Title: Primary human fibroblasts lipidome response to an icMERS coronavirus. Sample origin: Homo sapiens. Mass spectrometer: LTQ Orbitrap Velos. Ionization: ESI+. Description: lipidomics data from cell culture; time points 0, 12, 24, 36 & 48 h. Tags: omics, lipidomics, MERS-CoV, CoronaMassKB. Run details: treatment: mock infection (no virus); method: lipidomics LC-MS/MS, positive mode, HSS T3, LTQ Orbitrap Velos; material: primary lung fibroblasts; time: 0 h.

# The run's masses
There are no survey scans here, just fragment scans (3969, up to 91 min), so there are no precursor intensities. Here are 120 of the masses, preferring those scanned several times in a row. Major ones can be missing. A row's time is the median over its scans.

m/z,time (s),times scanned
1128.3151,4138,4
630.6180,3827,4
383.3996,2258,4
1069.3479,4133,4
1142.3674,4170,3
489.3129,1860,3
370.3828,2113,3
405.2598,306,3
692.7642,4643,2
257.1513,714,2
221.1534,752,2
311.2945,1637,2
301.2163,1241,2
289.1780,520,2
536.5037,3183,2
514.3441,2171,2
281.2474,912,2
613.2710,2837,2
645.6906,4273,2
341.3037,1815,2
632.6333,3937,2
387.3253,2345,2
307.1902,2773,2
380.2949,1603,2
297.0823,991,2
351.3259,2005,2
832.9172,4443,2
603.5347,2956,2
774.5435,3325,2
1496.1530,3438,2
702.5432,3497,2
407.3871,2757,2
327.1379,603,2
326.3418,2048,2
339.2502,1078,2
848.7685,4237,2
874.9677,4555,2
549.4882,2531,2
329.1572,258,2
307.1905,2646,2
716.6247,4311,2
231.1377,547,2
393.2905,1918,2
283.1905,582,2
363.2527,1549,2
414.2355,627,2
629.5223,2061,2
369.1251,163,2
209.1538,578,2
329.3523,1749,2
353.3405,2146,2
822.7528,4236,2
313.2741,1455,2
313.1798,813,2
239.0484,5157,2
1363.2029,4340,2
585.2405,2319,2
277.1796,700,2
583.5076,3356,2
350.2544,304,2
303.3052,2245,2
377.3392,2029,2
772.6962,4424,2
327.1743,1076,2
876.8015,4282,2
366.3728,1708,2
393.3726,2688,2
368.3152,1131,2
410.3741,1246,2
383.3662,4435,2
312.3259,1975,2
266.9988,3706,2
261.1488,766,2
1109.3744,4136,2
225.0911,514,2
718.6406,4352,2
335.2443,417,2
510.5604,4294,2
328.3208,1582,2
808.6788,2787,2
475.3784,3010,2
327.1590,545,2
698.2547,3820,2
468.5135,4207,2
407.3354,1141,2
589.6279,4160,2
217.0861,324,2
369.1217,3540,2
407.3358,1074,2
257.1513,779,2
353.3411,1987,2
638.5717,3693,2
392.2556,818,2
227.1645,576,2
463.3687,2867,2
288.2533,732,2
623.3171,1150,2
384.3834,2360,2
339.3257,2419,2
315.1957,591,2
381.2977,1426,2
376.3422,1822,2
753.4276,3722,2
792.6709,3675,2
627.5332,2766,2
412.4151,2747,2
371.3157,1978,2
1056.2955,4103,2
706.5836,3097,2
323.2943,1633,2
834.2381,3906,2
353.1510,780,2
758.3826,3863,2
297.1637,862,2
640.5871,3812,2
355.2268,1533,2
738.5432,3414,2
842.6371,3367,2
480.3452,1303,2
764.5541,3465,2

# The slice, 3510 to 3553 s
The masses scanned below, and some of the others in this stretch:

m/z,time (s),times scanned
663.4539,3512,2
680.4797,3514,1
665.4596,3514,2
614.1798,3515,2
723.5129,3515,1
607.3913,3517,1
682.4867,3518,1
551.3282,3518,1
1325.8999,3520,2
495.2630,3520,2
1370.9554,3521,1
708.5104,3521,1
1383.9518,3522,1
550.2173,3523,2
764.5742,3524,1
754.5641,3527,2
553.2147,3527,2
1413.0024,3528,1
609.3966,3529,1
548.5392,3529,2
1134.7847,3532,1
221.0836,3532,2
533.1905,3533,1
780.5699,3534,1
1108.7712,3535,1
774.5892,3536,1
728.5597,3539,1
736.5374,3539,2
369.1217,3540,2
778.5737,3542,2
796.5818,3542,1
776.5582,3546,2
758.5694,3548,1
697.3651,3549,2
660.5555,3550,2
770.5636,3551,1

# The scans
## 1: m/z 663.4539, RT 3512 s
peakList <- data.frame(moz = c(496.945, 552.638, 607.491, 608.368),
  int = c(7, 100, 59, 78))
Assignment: The ion is C42H64O4P+. A better scan would help confirm this. Much of the strong signal is not assigned to this ion.

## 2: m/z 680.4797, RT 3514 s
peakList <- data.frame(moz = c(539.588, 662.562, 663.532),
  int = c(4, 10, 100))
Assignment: Tentative composition C42H67NO4P+. This ion alone may not settle the call. Much of the strong signal is not assigned to this ion.

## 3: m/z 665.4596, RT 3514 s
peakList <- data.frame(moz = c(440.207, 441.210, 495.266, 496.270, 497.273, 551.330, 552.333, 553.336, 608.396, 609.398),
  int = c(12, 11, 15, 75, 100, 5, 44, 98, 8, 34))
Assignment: Tentative composition C42H64O4P+. The selected precursor is its M+2 isotope peak.

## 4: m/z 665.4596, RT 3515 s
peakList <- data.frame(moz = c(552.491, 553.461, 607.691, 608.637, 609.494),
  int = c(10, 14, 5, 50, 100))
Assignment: Tentative composition C42H64O4P+. The selected precursor is its M+2 isotope peak.

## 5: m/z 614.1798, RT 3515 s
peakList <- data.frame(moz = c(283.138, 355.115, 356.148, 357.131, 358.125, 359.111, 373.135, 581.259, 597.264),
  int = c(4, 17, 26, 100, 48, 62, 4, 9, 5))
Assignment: Ranked ion formulas (unconfirmed): C29H32N3O10S+ 0.14. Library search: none.

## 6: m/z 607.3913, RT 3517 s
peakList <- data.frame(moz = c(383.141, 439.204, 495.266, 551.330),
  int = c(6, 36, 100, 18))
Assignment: Likely formula C38H55O4P ([M+H]+, ion C38H56O4P+). Confidence 0.88.
Annotated peaks: 551.330 = C34H48O4P+ loss of C4H8 | 495.266 = C30H40O4P+ | 439.204 = C26H32O4P+ | 383.141 = C22H24O4P+
Possible structures for C38H55O4P [M+H]+ (probability): CC(C)(C)c1ccc(OP(=O)(Oc2ccc(C(C)(C)C)cc2C(C)(C)C)Oc2ccc(C(C)(C)C)cc2C(C)(C)C)cc1 (in silico) (16%) | (2-tert-butylphenyl) bis(2,4-ditert-butylphenyl) phosphate, CC(C)(C)c1ccc(OP(=O)(Oc2ccccc2C(C)(C)C)Oc2ccc(C(C)(C)C)cc2C(C)(C)C)c(C(C)(C)C)c1 (4%) | something else (80%)

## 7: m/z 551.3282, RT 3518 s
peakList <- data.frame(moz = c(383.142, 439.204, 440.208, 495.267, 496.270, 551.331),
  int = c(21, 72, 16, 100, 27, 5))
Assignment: Likely formula C34H47O4P ([M+H]+, ion C34H48O4P+). Confidence 0.74.
Annotated peaks: 551.331 = C34H48O4P+ (precursor) | 495.267 = C30H40O4P+ loss of C4H8 | 439.204 = C26H32O4P+ | 383.142 = C22H24O4P+
Possible structures for C34H47O4P [M+H]+ (probability): bis(2,4-ditert-butylphenyl) phenyl phosphate, CC(C)(C)c1ccc(OP(=O)(Oc2ccccc2)Oc2ccc(C(C)(C)C)cc2C(C)(C)C)c(C(C)(C)C)c1 (19%) | CC(C)(C)c1ccc(OP(=O)(Oc2ccc(C(C)(C)C)cc2)Oc2ccc(C(C)(C)C)cc2C(C)(C)C)cc1 (in silico) (3%) | something else (78%)

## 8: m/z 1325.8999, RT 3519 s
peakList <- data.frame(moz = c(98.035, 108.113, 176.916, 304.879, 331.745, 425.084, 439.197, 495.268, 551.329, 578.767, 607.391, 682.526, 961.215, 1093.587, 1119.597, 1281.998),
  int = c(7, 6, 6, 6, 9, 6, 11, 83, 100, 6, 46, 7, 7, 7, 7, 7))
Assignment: The ion is C84H127O8P2+. This ion alone may not settle the call. Much of the strong signal is not assigned to this ion.

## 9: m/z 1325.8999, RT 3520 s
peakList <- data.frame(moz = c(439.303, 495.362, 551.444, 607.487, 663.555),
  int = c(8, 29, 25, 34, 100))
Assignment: Tentative composition C84H127O8P2+. This ion alone may not settle the call. Much of the strong signal is not assigned to this ion.

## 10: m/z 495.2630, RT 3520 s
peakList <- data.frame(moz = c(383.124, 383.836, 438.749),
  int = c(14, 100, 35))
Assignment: The ion is C30H40O4P+. A better scan would help confirm this. Much of the strong signal is not assigned to this ion.

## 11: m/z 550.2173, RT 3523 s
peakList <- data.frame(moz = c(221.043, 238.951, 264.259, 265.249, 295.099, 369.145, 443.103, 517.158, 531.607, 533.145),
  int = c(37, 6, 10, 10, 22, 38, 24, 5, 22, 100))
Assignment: Reads as siloxane background ion. A better scan would help confirm this. Confidence 0.93.

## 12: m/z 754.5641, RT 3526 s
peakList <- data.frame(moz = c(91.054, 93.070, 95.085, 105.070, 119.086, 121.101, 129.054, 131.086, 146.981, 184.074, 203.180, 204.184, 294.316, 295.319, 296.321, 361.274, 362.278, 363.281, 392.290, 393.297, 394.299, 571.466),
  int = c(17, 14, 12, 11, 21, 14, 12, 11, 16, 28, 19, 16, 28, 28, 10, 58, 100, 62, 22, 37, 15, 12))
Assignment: By mass alone: 131.086 C10H11+, 129.054 C6H9O3+, 121.101 C9H13+, 119.086 C9H11+, 105.070 C8H9+, 95.085 C7H11+, 93.070 C7H9+, 91.054 C7H7+. Possible markers: 91.054 (benzyl or tropylium). No formula scored well. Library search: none.

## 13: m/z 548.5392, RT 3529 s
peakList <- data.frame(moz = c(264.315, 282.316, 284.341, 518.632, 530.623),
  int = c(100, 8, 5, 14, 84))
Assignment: The ion is C36H70NO2+. A better scan would help confirm this. Much of the strong signal is not assigned to this ion.

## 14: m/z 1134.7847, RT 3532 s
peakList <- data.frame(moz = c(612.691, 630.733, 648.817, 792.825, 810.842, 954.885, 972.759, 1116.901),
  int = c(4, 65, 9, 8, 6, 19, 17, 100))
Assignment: Tentative composition C60H112NO18+. A better scan would help confirm this. Much of the strong signal is not assigned to this ion.

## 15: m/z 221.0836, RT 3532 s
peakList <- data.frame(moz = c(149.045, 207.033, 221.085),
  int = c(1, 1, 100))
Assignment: Reads as siloxane background ion. Confidence 0.95.

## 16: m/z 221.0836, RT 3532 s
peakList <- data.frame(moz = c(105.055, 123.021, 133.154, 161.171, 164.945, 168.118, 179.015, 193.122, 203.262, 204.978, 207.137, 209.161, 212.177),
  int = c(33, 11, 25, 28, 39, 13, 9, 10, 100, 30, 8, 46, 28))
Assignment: Reads as siloxane background ion. A better scan would help confirm this. Confidence 0.93.

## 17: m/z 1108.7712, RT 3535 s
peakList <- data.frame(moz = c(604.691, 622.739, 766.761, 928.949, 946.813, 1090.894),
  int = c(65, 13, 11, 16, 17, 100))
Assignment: Tentative composition C58H110NO18+. A better scan would help confirm this. Much of the strong signal is not assigned to this ion.

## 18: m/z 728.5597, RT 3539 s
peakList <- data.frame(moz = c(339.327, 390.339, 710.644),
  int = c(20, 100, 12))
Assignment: Tentative composition C41H79NO7P+. Confidence 0.89. Class: Glycerophospholipids. A better scan would help confirm this.
Annotated peaks: 339.327 = C22H43O2+

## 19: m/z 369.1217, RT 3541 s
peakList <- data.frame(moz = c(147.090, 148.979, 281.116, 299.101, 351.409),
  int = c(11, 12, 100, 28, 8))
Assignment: Reads as siloxane background ion. A better scan would help confirm this. Confidence 0.93.

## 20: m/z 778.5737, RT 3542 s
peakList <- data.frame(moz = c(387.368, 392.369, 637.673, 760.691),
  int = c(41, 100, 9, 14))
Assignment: Tentative composition C45H81NO7P+. Much of the strong signal is not assigned to this ion.

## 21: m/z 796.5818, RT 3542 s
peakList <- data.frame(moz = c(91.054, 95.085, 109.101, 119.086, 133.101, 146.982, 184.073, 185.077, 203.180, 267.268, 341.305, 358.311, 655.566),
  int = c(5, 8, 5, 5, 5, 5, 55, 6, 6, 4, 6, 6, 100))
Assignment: The ion is C45H83NO8P+. Confidence 0.99.
Annotated peaks: 655.566 = C43H75O4+ | 358.311 = C24H40NO+ | 341.305 = C21H41O3+ | 267.268 = C18H35O+ | 203.180 = C15H23+ | 184.073 = C5H15NO4P+ | 133.101 = C10H13+ | 119.086 = C9H11+ | 109.101 = C8H13+ | 95.085 = C7H11+ | 91.054 = C7H7+

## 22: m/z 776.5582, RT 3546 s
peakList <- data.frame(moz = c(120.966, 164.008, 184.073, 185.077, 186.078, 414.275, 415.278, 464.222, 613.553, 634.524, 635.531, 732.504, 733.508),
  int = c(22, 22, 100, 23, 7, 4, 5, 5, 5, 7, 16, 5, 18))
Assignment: The ion is C45H79NO7P+. A better scan would help confirm this. Confidence 0.92.
Annotated peaks: 613.553 = C41H73O3+ | 414.275 = C22H41NO4P+ | 184.073 = C5H15NO4P+

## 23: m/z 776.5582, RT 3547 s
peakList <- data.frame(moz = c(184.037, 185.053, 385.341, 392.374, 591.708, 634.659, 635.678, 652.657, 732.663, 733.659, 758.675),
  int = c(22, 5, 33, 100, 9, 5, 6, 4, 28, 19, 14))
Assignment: Tentative composition C45H79NO7P+. Much of the strong signal is not assigned to this ion.

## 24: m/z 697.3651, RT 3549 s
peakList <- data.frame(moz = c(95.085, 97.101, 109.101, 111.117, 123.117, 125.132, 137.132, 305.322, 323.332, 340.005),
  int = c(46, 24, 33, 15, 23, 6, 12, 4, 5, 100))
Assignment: By mass alone: 137.132 C10H17+, 125.132 C9H17+, 123.117 C9H15+, 111.117 C8H15+, 109.101 C8H13+, 97.101 C7H13+, 95.085 C7H11+. No formula scored well. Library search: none.

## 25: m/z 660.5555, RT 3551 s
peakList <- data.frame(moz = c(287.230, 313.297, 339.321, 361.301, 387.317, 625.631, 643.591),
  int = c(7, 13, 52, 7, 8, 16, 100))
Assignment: The ion is C41H74NO5+. A better scan would help confirm this. Much of the strong signal is not assigned to this ion.

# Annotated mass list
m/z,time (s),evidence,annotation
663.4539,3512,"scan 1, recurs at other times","probably C42H64O4P+ (the spectrum may be mixed) (perhaps background, or a peak's tail)"
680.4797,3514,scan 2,tentatively C42H67NO4P+ (the spectrum may be mixed)
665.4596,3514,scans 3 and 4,perhaps an isotope peak of C42H64O4P+
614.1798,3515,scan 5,unassigned
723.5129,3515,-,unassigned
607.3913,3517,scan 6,probably C38H55O4P [M+H]+
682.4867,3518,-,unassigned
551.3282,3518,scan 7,probably C34H47O4P [M+H]+
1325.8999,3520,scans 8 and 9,probably C84H127O8P2+ (the spectrum may be mixed)
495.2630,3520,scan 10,probably C30H40O4P+ (the spectrum may be mixed)
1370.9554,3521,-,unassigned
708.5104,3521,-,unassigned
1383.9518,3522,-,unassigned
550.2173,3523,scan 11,probably a siloxane background ion
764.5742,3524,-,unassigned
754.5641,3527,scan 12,unassigned
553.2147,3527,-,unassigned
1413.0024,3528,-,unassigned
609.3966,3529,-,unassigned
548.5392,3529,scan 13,probably C36H70NO2+ (the spectrum may be mixed)
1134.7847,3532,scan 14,tentatively C60H112NO18+ (the spectrum may be mixed)
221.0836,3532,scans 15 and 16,probably a siloxane background ion
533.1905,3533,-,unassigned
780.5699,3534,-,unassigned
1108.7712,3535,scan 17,tentatively C58H110NO18+ (the spectrum may be mixed)
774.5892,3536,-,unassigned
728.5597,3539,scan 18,tentatively C41H79NO7P+
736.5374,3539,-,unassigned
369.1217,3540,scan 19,probably a siloxane background ion
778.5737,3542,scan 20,tentatively C45H81NO7P+ (the spectrum may be mixed)
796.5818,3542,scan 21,C45H83NO8P+
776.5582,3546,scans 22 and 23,probably C45H79NO7P+
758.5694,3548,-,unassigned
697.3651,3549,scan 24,unassigned
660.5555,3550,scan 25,probably C41H74NO5+ (the spectrum may be mixed)
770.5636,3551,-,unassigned